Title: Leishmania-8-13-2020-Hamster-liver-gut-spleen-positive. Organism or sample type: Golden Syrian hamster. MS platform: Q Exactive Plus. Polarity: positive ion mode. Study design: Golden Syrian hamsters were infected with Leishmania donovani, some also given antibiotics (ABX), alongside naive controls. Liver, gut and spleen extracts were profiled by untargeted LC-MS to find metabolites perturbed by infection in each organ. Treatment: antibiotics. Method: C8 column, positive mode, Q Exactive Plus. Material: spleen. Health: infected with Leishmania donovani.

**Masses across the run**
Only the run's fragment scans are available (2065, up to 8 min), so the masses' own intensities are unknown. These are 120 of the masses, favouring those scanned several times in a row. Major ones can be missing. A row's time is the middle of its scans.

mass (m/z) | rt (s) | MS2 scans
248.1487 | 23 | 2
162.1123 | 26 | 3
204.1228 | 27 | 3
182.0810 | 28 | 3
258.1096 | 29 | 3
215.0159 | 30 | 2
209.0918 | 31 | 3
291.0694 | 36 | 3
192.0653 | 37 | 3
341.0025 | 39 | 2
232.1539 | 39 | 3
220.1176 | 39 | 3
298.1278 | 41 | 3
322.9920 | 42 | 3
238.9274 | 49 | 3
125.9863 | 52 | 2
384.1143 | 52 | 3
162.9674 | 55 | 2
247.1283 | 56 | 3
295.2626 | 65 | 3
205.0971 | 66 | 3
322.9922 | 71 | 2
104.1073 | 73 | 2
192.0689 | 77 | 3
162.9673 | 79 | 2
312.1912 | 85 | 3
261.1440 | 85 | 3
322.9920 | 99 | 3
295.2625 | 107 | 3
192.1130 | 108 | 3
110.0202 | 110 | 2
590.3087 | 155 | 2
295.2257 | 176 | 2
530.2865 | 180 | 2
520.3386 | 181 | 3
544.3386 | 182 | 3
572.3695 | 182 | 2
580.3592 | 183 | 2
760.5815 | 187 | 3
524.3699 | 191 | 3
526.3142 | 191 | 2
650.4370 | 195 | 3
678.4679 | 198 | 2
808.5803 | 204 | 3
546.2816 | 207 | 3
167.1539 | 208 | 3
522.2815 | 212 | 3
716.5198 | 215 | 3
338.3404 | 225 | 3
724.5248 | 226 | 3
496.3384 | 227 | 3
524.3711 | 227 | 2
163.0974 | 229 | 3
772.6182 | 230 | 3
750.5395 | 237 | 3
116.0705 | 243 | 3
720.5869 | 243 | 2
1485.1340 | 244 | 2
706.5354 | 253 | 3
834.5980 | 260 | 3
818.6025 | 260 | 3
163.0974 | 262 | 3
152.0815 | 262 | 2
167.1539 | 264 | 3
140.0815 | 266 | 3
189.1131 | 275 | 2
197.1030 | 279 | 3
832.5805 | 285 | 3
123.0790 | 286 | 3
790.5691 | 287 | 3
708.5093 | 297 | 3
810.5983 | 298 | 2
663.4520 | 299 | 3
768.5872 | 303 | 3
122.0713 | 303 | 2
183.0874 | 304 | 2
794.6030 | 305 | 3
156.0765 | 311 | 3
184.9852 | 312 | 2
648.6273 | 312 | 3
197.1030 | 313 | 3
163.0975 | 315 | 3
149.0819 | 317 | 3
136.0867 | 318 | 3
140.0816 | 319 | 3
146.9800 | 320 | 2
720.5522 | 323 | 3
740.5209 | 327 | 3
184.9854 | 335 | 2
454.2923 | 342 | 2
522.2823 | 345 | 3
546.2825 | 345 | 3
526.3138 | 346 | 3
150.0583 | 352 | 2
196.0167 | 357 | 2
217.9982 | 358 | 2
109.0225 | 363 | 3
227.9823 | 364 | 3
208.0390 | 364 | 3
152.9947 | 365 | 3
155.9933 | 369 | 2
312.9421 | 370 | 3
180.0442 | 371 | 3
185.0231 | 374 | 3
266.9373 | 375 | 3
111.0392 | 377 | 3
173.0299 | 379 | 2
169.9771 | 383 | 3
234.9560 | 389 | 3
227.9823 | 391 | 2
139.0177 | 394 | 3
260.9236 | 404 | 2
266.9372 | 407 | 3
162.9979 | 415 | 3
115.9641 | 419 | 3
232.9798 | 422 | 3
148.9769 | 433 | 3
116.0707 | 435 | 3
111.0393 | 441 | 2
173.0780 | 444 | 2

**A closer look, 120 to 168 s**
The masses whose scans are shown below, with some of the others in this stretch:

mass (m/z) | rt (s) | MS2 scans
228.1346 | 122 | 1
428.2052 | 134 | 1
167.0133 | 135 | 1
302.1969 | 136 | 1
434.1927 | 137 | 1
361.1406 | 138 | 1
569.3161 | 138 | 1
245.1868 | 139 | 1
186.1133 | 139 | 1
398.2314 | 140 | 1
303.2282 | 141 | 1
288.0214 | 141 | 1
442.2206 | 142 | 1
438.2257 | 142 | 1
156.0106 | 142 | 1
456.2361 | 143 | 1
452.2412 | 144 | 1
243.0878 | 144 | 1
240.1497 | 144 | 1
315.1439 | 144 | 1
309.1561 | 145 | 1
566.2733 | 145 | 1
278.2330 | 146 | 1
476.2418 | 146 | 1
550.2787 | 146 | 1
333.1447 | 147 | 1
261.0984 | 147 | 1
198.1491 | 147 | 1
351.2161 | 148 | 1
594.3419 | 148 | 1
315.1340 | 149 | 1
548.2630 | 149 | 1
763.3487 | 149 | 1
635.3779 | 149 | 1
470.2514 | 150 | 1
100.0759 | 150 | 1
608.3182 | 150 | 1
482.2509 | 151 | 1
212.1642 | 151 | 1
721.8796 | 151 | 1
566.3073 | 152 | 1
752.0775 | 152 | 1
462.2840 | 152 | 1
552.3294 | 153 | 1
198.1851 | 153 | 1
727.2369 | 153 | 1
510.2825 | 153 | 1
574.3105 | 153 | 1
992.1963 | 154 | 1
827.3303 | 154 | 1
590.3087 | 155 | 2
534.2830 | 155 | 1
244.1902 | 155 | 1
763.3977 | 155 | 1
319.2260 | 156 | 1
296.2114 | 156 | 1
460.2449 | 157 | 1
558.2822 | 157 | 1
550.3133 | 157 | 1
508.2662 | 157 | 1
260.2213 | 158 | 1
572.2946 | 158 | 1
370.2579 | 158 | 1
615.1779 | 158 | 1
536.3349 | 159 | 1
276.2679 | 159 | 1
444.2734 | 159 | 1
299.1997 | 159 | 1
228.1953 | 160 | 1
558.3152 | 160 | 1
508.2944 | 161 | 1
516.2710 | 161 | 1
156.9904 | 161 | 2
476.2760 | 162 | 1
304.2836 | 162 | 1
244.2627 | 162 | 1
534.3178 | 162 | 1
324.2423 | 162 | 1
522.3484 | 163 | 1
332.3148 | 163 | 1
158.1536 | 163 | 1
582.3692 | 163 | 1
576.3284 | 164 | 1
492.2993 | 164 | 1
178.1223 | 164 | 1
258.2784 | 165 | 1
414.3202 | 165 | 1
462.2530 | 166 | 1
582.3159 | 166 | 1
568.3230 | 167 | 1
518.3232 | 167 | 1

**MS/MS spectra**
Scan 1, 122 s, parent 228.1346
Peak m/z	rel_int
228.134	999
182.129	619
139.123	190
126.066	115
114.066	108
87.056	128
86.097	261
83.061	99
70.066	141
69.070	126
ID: Ion formula probably C10H18N3O3+. This spectrum alone may not be enough to confirm it.
Fragment ions:
m/z 69.070 C5H9+
m/z 70.066 C4H8N+
m/z 83.061 C4H7N2+
m/z 86.097 C5H12N+
m/z 87.056 C3H7N2O+
m/z 114.066 C4H8N3O+
m/z 126.066 C5H8N3O+
m/z 139.123 C8H15N2+
m/z 182.129 C9H16N3O+
m/z 228.134 precursor

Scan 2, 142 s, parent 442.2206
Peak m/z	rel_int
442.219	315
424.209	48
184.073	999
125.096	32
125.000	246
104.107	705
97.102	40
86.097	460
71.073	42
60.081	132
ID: Ion C18H37NO9P+, likely [M+H]+ of C18H36NO9P; structure open. Class: Glycerophospholipids.
Fragment ions:
m/z 60.081 C3H10N+
m/z 86.097 C5H12N+
m/z 104.107 C5H14NO+
m/z 125.000 C2H6O4P+
m/z 184.073 C5H15NO4P+
m/z 424.209 C18H35NO8P+
m/z 442.219 precursor

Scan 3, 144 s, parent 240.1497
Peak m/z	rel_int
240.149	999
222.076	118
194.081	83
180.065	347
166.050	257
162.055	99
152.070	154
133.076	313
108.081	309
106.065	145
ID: [M+H]+ of C15H17N3: Ditolylguanidine, Cc1ccccc1N=C(N)Nc1ccccc1C.

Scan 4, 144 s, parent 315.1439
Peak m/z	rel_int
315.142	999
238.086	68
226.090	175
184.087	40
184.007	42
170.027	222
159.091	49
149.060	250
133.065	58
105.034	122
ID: Not annotated.

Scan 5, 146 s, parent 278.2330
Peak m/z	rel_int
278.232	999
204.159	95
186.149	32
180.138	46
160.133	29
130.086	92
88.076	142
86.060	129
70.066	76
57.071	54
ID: Ion C14H32NO4+, likely [M+H]+ of C14H31NO4; structure open.
Chance of each structure for C14H31NO4 [M+H]+:
1-butoxy-3-[(3-butoxy-2-hydroxypropyl)amino]propan-2-ol, CCCCOCC(O)CNCC(O)COCCCC, p=0.44
other, p=0.56
Fragment ions:
m/z 57.071 C4H9+
m/z 70.066 C4H8N+
m/z 86.060 C4H8NO+
m/z 88.076 C4H10NO+
m/z 130.086 C6H12NO2+
m/z 160.133 C8H18NO2+
m/z 180.138 C11H18NO+
m/z 204.159 C10H22NO3+
m/z 278.232 precursor

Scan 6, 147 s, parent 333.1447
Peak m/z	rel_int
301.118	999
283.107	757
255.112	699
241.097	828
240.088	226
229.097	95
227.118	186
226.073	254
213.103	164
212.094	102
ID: Ion C17H21N2O5+, likely [M+H]+ of C17H20N2O5; structure open.
Fragment ions:
m/z 212.094 C13H12N2O+•
m/z 213.103 C13H13N2O+
m/z 226.073 C13H10N2O2+•
m/z 227.118 C14H15N2O+
m/z 229.097 C13H13N2O2+
m/z 240.088 C11H14NO5+
m/z 241.097 C14H13N2O2+
m/z 255.112 C15H15N2O2+
m/z 283.107 C16H15N2O3+
m/z 301.118 C16H17N2O4+

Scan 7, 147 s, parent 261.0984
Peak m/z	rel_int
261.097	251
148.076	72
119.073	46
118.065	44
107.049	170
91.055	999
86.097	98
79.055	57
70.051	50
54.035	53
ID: Tentative: Benznidazole (C12H12N4O3, [M+H]+), O=C(Cn1ccnc1[N+](=O)[O-])NCc1ccccc1, or a close isomer. Belongs to Organic 1,3-dipolar compounds > Allyl-type 1,3-dipolar organic compounds.
Fragment ions:
m/z 54.035 C3H4N+
m/z 79.055 C6H7+
m/z 91.055 C7H7+
m/z 107.049 C7H7O+
m/z 118.065 C8H8N+
m/z 148.076 C9H10NO+
m/z 261.097 precursor

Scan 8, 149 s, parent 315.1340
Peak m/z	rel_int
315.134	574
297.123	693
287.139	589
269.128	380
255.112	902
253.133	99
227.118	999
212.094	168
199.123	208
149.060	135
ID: Comes out with scan 6, and together they fit one molecule, C17H20N2O5, as [M+H]+ there and [M+H-H2O]+ here. From this scan alone: [M+H]+ of C17H18N2O4; a weak lead is C=CC1=C(C)C(=O)NC1=Cc1[nH]c(C=O)c(CCC(=O)O)c1C or something close to it. Class: Tetrapyrroles and derivatives.
Chance of each structure for C17H18N2O4 [M+H]+:
C=CC1=C(C)C(=O)NC1=Cc1[nH]c(C=O)c(CCC(=O)O)c1C, p=0.41
C=CC1=C(C)C(=Cc2[nH]c(C=O)c(CCC(=O)O)c2C)NC1=O, p=0.23
other, p=0.36
Fragment ions:
m/z 149.060 C9H9O2+
m/z 199.123 C13H15N2+
m/z 212.094 C13H12N2O+•
m/z 227.118 C14H15N2O+
m/z 253.133 C16H17N2O+
m/z 255.112 C15H15N2O2+
m/z 269.128 C16H17N2O2+
m/z 287.139 C16H19N2O3+
m/z 297.123 C17H17N2O3+
m/z 315.134 precursor

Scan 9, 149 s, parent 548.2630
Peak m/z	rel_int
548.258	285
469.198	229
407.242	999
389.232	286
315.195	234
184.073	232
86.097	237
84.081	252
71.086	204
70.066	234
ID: Ion formula probably C25H43NO10P+.
Fragment ions:
m/z 70.066 C4H8N+
m/z 71.086 C5H11+
m/z 84.081 C5H10N+
m/z 86.097 C5H12N+
m/z 184.073 C5H15NO4P+
m/z 407.242 C23H35O6+
m/z 469.198 C23H34O8P+
m/z 548.258 precursor

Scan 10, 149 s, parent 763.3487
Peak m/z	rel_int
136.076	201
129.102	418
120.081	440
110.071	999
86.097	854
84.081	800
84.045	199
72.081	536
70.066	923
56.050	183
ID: Fragments with one fitting formula: 120.081 C8H10N+, 110.071 C5H8N3+, 86.097 C5H12N+, 84.081 C5H10N+, 84.045 C4H6NO+, 72.081 C4H10N+, 70.066 C4H8N+, 56.050 C3H6N+. Often a marker: 120.081 (phenylalanine immonium), 110.071 (histidine immonium), 86.097 (leucine or isoleucine immonium); isomers are possible.

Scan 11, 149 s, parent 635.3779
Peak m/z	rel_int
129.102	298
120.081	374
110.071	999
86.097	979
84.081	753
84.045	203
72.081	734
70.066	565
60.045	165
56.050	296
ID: Fragments with one fitting formula: 120.081 C8H10N+, 110.071 C5H8N3+, 86.097 C5H12N+, 84.081 C5H10N+, 84.045 C4H6NO+, 72.081 C4H10N+, 70.066 C4H8N+, 60.045 C2H6NO+, 56.050 C3H6N+. Often a marker: 120.081 (phenylalanine immonium), 110.071 (histidine immonium), 84.081 (lysine or pipecolate immonium); isomers are possible.

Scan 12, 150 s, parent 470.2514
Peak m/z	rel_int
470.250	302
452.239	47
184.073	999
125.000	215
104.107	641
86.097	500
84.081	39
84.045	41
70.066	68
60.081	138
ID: Tentatively the lipid LPC 12:1;O2 (C20H40NO9P, [M+H]+).
Fragment ions:
m/z 60.081 C3H10N+
m/z 70.066 C4H8N+
m/z 84.045 C4H6NO+
m/z 86.097 C5H12N+
m/z 104.107 C5H14NO+
m/z 125.000 C2H6O4P+
m/z 184.073 C5H15NO4P+
m/z 470.250 precursor

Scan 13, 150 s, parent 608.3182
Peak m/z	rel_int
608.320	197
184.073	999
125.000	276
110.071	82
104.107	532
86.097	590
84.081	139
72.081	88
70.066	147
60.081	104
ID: Ion formula probably C28H51NO11P+. Another ion of the same compound would help confirm this.
Fragment ions:
m/z 60.081 C3H10N+
m/z 70.066 C4H8N+
m/z 72.081 C4H10N+
m/z 84.081 C5H10N+
m/z 86.097 C5H12N+
m/z 104.107 C5H14NO+
m/z 125.000 C2H6O4P+
m/z 184.073 C5H15NO4P+
m/z 608.320 precursor

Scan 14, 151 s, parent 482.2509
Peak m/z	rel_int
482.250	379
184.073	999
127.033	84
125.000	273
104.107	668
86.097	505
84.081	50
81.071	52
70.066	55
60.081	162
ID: Ranked ion formulas (unconfirmed): C21H41NO9P+, score 0.87. The first would be C21H40NO9P as [M+H]+. If C21H41NO9P+: assigned ions: 184.073 C5H15NO4P+, 125.000 C2H6O4P+, 104.107 C5H14NO+, 86.097 C5H12N+, 84.081 C5H10N+, 81.071 C6H9+, 70.066 C4H8N+, 60.081 C3H10N+.

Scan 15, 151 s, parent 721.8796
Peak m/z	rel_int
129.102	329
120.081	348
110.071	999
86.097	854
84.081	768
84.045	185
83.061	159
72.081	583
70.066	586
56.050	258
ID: Fragments with one fitting formula: 120.081 C8H10N+, 110.071 C5H8N3+, 86.097 C5H12N+, 84.081 C5H10N+, 84.045 C4H6NO+, 83.061 C4H7N2+, 72.081 C4H10N+, 70.066 C4H8N+, 56.050 C3H6N+. Often a marker: 120.081 (phenylalanine immonium), 110.071 (histidine immonium), 86.097 (leucine or isoleucine immonium); isomers are possible.

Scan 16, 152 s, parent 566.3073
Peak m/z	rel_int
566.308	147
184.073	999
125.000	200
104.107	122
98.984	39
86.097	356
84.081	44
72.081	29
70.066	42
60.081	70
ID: Fragments with one fitting formula: 104.107 C5H14NO+, 86.097 C5H12N+, 60.081 C3H10N+. Ranked ion formulas (unconfirmed): C31H45NNaO7+, score 0.17.

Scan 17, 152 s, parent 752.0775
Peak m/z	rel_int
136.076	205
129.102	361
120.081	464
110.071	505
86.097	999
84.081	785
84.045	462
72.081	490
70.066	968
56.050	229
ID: Fragments with one fitting formula: 120.081 C8H10N+, 110.071 C5H8N3+, 86.097 C5H12N+, 84.081 C5H10N+, 84.045 C4H6NO+, 72.081 C4H10N+, 70.066 C4H8N+, 56.050 C3H6N+. Often a marker: 120.081 (phenylalanine immonium), 110.071 (histidine immonium), 84.081 (lysine or pipecolate immonium); isomers are possible.

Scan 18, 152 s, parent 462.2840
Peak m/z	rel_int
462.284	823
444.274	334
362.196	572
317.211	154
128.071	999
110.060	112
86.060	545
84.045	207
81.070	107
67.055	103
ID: Composition C26H40NO6+; not identified further.
Fragment ions:
m/z 67.055 C5H7+
m/z 81.070 C6H9+
m/z 84.045 C4H6NO+
m/z 86.060 C4H8NO+
m/z 110.060 C6H8NO+
m/z 128.071 C6H10NO2+
m/z 317.211 C20H29O3+
m/z 362.196 C20H28NO5+
m/z 444.274 C26H38NO5+
m/z 462.284 precursor

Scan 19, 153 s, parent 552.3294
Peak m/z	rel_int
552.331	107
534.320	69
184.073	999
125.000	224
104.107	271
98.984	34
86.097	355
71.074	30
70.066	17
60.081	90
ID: Tentatively the lipid LPC 18:2;O2 (C26H50NO9P, [M+H]+).
Fragment ions:
m/z 60.081 C3H10N+
m/z 86.097 C5H12N+
m/z 104.107 C5H14NO+
m/z 125.000 C2H6O4P+
m/z 184.073 C5H15NO4P+
m/z 534.320 C26H49NO8P+
m/z 552.331 precursor

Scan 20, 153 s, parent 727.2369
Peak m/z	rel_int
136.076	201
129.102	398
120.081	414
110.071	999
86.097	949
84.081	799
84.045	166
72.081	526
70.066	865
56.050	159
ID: Fragments with one fitting formula: 120.081 C8H10N+, 110.071 C5H8N3+, 86.097 C5H12N+, 84.081 C5H10N+, 84.045 C4H6NO+, 72.081 C4H10N+, 70.066 C4H8N+, 56.050 C3H6N+. Often a marker: 120.081 (phenylalanine immonium), 110.071 (histidine immonium), 86.097 (leucine or isoleucine immonium); isomers are possible.

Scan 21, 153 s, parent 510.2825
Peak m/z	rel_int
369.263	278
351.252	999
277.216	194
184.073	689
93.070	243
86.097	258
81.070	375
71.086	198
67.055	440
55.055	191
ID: Ranked ion formulas (unconfirmed): C23H45NO9P+, score 0.75. The first would be C23H44NO9P as [M+H]+. If C23H45NO9P+: fragments: 369.263 C21H37O5+, 351.252 C21H35O4+, 277.216 C18H29O2+, 184.073 C5H15NO4P+, 93.070 C7H9+, 86.097 C5H12N+, 81.070 C6H9+, 71.086 C5H11+, 67.055 C5H7+, 55.055 C4H7+.

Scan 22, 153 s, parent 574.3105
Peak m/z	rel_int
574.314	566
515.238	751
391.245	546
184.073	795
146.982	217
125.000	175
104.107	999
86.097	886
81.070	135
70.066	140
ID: Appears at about the same time as scan 19, and the two masses fit one molecule, C26H50NO9P, as [M+H]+ there and [M+Na]+ here. Tentatively the lipid LPC 18:2;O2 (C26H50NO9P, [M+Na]+). A better scan would help confirm this.
Fragment ions:
m/z 70.066 C4H8N+
m/z 81.070 C6H9+
m/z 86.097 C5H12N+
m/z 104.107 C5H14NO+
m/z 146.982 C2H5NaO4P+
m/z 391.245 C21H36NaO5+
m/z 515.238 C23H41NaO9P+
m/z 574.314 precursor

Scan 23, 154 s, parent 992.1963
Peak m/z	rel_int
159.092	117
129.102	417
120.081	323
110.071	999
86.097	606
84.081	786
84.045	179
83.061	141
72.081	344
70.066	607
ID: Fragments with one fitting formula: 159.092 C10H11N2+, 120.081 C8H10N+, 110.071 C5H8N3+, 86.097 C5H12N+, 84.081 C5H10N+, 84.045 C4H6NO+, 83.061 C4H7N2+, 72.081 C4H10N+, 70.066 C4H8N+. Often a marker: 120.081 (phenylalanine immonium), 110.071 (histidine immonium), 86.097 (leucine or isoleucine immonium); isomers are possible.

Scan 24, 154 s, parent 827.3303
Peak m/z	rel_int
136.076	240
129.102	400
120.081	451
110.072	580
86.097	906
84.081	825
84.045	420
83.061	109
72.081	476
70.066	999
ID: Fragments with one fitting formula: 120.081 C8H10N+, 110.072 C5H8N3+, 86.097 C5H12N+, 84.081 C5H10N+, 84.045 C4H6NO+, 83.061 C4H7N2+, 72.081 C4H10N+, 70.066 C4H8N+. Often a marker: 120.081 (phenylalanine immonium), 110.072 (histidine immonium), 84.081 (lysine or pipecolate immonium); isomers are possible.

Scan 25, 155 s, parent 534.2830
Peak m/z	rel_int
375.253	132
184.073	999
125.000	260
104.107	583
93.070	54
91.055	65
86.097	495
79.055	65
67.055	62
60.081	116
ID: Fragments with one fitting formula: 104.107 C5H14NO+, 93.070 C7H9+, 91.055 C7H7+, 86.097 C5H12N+, 79.055 C6H7+, 67.055 C5H7+, 60.081 C3H10N+. Often a marker: 104.107 (choline); isomers are possible. Ranked ion formulas (unconfirmed): C25H45NO9P+, score 0.25.

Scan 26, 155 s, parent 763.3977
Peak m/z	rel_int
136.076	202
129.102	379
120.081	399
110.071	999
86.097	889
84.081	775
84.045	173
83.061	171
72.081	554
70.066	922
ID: Fragments with one fitting formula: 120.081 C8H10N+, 110.071 C5H8N3+, 86.097 C5H12N+, 84.081 C5H10N+, 84.045 C4H6NO+, 83.061 C4H7N2+, 72.081 C4H10N+, 70.066 C4H8N+. Often a marker: 120.081 (phenylalanine immonium), 110.071 (histidine immonium), 86.097 (leucine or isoleucine immonium); isomers are possible.

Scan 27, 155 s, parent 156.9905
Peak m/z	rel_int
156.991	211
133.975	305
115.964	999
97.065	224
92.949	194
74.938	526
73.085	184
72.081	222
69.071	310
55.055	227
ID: Reads as inorganic or metal-containing ion.

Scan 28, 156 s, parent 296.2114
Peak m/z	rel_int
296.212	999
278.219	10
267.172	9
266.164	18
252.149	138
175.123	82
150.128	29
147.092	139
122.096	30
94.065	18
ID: Ion C19H26N3+, likely [M+H]+ of C19H25N3; structure open.
Chance of each structure for C19H25N3 [M+H]+:
CCNc1ccc(C(=N)c2ccc(N(CC)CC)cc2)cc1 (in silico), p=0.17
CCN(CC)c1ccc(C(=N)c2ccc(N(C)C)cc2)cc1, p=0.11
other, p=0.72
Fragment ions:
m/z 94.065 C6H8N+
m/z 122.096 C8H12N+
m/z 147.092 C9H11N2+
m/z 150.128 C10H16N+
m/z 175.123 C11H15N2+
m/z 252.149 C16H18N3+
m/z 266.164 C17H20N3+
m/z 296.212 precursor

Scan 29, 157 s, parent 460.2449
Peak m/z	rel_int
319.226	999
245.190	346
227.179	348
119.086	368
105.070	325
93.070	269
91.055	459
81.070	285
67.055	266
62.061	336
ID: Ion formula probably C22H39NO7P+. Class: Glycerophospholipids.
Fragment ions:
m/z 62.061 C2H8NO+
m/z 67.055 C5H7+
m/z 81.070 C6H9+
m/z 91.055 C7H7+
m/z 93.070 C7H9+
m/z 105.070 C8H9+
m/z 119.086 C9H11+
m/z 227.179 C17H23+
m/z 245.190 C17H25O+
m/z 319.226 C20H31O3+

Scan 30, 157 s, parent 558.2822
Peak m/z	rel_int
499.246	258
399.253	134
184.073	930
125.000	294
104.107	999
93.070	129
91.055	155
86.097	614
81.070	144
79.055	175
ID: Fragments with one fitting formula: 104.107 C5H14NO+, 93.070 C7H9+, 91.055 C7H7+, 86.097 C5H12N+, 81.070 C6H9+, 79.055 C6H7+. Often a marker: 104.107 (choline), 91.055 (benzyl or tropylium); isomers are possible.

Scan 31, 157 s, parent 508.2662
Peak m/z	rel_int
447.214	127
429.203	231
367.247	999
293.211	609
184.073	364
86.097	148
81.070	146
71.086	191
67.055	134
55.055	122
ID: Fragments with one fitting formula: 86.097 C5H12N+, 81.070 C6H9+, 71.086 C5H11+, 67.055 C5H7+, 55.055 C4H7+. Ranked ion formulas (unconfirmed): C23H43NO9P+, score 0.39.

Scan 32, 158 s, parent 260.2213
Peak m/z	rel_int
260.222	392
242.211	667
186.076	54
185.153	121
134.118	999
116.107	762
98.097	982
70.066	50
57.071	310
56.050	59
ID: Tentatively N,N-bis(2-hydroxypropyl)octanamide, CCCCCCCC(=O)N(CC(C)O)CC(C)O (C14H29NO3, [M+H]+). Class: Fatty Acyls.
Chance of each structure for C14H29NO3 [M+H]+:
N,N-bis(2-hydroxypropyl)octanamide, CCCCCCCC(=O)N(CC(C)O)CC(C)O, p=0.66
other, p=0.34
Fragment ions:
m/z 56.050 C3H6N+
m/z 57.071 C4H9+
m/z 70.066 C4H8N+
m/z 98.097 C6H12N+
m/z 116.107 C6H14NO+
m/z 134.118 C6H16NO2+
m/z 185.153 C11H21O2+
m/z 242.211 C14H28NO2+
m/z 260.222 precursor

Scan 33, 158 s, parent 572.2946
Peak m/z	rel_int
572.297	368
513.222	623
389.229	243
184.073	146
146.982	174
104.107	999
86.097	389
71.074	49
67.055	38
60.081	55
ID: Ion formula probably C26H48NNaO9P+.
Fragment ions:
m/z 60.081 C3H10N+
m/z 86.097 C5H12N+
m/z 104.107 C5H14NO+
m/z 146.982 C2H5NaO4P+
m/z 513.222 C23H39NaO9P+
m/z 572.297 precursor

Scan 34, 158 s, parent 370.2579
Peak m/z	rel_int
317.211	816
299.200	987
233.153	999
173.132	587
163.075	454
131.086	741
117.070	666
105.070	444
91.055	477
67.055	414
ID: Composition C20H36NO5+; not identified further.
Fragment ions:
m/z 67.055 C5H7+
m/z 91.055 C7H7+
m/z 105.070 C8H9+
m/z 117.070 C9H9+
m/z 131.086 C10H11+
m/z 163.075 C10H11O2+
m/z 173.132 C13H17+
m/z 299.200 C20H27O2+
m/z 317.211 C20H29O3+

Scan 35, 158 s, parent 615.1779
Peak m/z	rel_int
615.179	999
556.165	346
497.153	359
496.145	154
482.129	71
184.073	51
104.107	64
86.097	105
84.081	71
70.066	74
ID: Fragments with one fitting formula: 104.107 C5H14NO+, 86.097 C5H12N+, 84.081 C5H10N+, 70.066 C4H8N+. Often a marker: 104.107 (choline), 84.081 (lysine or pipecolate immonium), 70.066 (proline immonium); isomers are possible.

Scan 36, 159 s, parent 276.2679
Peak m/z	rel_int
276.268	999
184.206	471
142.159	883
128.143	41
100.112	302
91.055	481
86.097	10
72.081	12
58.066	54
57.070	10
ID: Composition C19H34N+; not identified further. Class: Benzene and substituted derivatives.
Fragment ions:
m/z 58.066 C3H8N+
m/z 91.055 C7H7+
m/z 100.112 C6H14N+
m/z 128.143 C8H18N+
m/z 142.159 C9H20N+
m/z 184.206 C12H26N+
m/z 276.268 precursor

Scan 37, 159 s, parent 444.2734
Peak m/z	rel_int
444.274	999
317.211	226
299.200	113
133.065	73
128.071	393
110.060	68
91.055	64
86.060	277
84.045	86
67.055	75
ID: Composition C26H38NO5+; not identified further.
Fragment ions:
m/z 67.055 C5H7+
m/z 84.045 C4H6NO+
m/z 86.060 C4H8NO+
m/z 91.055 C7H7+
m/z 110.060 C6H8NO+
m/z 128.071 C6H10NO2+
m/z 133.065 C9H9O+
m/z 299.200 C20H27O2+
m/z 317.211 C20H29O3+
m/z 444.274 precursor

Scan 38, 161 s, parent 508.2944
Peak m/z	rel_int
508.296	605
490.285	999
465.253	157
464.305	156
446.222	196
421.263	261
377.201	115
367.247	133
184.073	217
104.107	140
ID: Precursor loses H2O to 490.285, CO2 to 464.305. Fragments with one fitting formula: 104.107 C5H14NO+.

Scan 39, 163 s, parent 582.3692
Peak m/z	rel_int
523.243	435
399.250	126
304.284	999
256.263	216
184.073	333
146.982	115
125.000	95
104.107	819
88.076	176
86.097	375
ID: Fragments with one fitting formula: 104.107 C5H14NO+, 88.076 C4H10NO+, 86.097 C5H12N+. Often a marker: 104.107 (choline); isomers are possible.

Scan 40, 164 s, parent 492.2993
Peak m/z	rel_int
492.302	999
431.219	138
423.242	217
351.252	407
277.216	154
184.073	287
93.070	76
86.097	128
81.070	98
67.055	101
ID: Fragments with one fitting formula: 93.070 C7H9+, 86.097 C5H12N+, 81.070 C6H9+, 67.055 C5H7+. Ranked ion formulas (unconfirmed): C24H48NO5P2+, score 0.15.

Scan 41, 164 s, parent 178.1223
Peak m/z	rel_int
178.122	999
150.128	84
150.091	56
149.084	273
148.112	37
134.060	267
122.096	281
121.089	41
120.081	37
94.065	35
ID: Neutral formula C11H15NO ([M+H]+); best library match 4-(Diethylamino)benzaldehyde, SMILES CCN(CC)c1ccc(C=O)cc1.
Fragment ions:
m/z 94.065 C6H8N+
m/z 121.089 C8H11N+•
m/z 122.096 C8H12N+
m/z 134.060 C8H8NO+
m/z 148.112 C10H14N+
m/z 149.084 C9H11NO+•
m/z 150.091 C9H12NO+
m/z 150.128 C10H16N+
m/z 178.122 precursor

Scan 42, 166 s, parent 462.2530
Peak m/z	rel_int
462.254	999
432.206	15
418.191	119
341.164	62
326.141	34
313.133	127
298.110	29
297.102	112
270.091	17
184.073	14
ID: Ranked ion formulas (unconfirmed): C31H32N3O+, score 0.51. The first would be C31H31N3O as [M+H]+. If C31H32N3O+: assigned ions: 432.206 C29H26N3O+, 418.191 C28H24N3O+, 341.164 C23H21N2O+, 313.133 C21H17N2O+, 297.102 C20H13N2O+, 270.091 C19H12NO+.

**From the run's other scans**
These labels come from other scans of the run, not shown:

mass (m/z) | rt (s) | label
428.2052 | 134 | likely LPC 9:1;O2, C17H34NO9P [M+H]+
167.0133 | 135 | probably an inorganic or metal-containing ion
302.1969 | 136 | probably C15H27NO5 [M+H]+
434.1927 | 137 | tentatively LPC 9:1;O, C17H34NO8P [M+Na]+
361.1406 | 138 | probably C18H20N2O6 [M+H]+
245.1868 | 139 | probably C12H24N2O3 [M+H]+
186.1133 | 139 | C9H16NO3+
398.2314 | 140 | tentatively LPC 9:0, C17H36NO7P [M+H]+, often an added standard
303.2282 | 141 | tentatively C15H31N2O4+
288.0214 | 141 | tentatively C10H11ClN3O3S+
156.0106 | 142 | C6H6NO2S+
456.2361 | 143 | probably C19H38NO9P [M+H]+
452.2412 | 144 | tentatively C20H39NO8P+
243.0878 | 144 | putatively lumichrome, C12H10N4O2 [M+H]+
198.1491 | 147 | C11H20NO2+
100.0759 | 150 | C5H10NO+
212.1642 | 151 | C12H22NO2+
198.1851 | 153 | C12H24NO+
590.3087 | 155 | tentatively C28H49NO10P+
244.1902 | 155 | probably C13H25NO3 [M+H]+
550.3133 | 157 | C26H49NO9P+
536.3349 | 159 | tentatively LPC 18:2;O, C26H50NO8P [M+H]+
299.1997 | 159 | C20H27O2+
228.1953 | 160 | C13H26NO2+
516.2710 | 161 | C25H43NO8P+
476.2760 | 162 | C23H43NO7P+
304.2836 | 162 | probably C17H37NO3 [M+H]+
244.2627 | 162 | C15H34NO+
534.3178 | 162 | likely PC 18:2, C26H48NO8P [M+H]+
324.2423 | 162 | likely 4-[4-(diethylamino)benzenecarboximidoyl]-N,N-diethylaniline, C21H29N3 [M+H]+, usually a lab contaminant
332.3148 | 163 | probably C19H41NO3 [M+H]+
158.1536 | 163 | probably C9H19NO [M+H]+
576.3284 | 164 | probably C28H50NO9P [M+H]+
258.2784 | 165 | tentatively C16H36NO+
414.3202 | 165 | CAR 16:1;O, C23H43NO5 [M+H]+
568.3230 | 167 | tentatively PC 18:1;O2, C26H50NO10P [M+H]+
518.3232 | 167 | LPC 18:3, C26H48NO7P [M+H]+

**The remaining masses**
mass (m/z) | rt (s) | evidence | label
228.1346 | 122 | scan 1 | tentatively C10H18N3O3+
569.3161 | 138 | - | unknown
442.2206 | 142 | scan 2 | probably C18H36NO9P [M+H]+
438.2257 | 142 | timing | probably [M+H-H2O]+ of the molecule that gives 456.2361 (C19H38NO9P)
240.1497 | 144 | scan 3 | likely Ditolylguanidine, C15H17N3 [M+H]+, usually a lab contaminant
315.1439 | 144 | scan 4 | unknown
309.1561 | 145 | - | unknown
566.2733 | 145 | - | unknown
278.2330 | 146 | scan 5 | probably C14H31NO4 [M+H]+
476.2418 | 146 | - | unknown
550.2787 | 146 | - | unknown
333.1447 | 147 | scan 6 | probably C17H20N2O5 [M+H]+
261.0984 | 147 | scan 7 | tentatively Benznidazole or an isomer, C12H12N4O3 [M+H]+
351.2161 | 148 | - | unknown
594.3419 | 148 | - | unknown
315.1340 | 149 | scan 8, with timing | tentatively C=CC1=C(C)C(=O)NC1=Cc1[nH]c(C=O)c(CCC(=O)O)c1C or an isomer, C17H18N2O4 [M+H]+, though it may just be [M+H-H2O]+ of the molecule that gives 333.1447 (C17H20N2O5)
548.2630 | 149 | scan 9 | tentatively C25H43NO10P+
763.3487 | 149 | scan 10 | unknown
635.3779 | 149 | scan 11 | unknown
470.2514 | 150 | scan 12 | tentatively LPC 12:1;O2, C20H40NO9P [M+H]+
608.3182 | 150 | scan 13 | tentatively C28H51NO11P+
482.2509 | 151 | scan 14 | unknown
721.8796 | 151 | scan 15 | unknown
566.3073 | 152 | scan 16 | unknown
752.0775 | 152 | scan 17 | unknown
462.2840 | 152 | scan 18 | C26H40NO6+
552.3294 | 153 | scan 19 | tentatively LPC 18:2;O2, C26H50NO9P [M+H]+
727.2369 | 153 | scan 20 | unknown
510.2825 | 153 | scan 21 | unknown
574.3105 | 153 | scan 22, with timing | probably [M+Na]+ of the molecule that gives 552.3294 (tentatively LPC 18:2;O2)
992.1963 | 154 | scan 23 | unknown
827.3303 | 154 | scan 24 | unknown
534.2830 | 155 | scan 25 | unknown
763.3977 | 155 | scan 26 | unknown
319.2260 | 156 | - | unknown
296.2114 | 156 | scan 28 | probably C19H25N3 [M+H]+
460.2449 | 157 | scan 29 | tentatively C22H39NO7P+
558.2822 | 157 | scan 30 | unknown
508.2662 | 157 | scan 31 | unknown
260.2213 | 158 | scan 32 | tentatively N,N-bis(2-hydroxypropyl)octanamide, C14H29NO3 [M+H]+, usually a lab contaminant
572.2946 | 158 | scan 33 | tentatively C26H48NNaO9P+
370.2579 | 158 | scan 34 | C20H36NO5+
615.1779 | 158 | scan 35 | unknown
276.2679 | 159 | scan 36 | C19H34N+
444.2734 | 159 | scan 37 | C26H38NO5+
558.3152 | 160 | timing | probably [M+Na]+ of the molecule that gives 536.3349 (tentatively LPC 18:2;O)
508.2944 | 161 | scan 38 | unknown
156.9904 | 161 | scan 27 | probably an inorganic or metal-containing ion
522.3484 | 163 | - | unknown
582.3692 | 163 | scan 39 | unknown
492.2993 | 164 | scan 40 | unknown
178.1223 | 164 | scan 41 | putatively 4-(Diethylamino)benzaldehyde, C11H15NO [M+H]+
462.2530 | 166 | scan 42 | unknown
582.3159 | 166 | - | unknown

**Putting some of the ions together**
- At 143 s, 2 masses probably come from one molecule, C19H38NO9P: 456.2361 [M+H]+ and 438.2257 [M+H-H2O]+.
- At 153 s, 2 masses probably come from one molecule, tentatively LPC 18:2;O2 (C26H50NO9P): 552.3294 [M+H]+ and 574.3105 [M+Na]+.
- At 159 s, 2 masses probably come from one molecule, tentatively LPC 18:2;O (C26H50NO8P): 536.3349 [M+H]+ and 558.3152 [M+Na]+.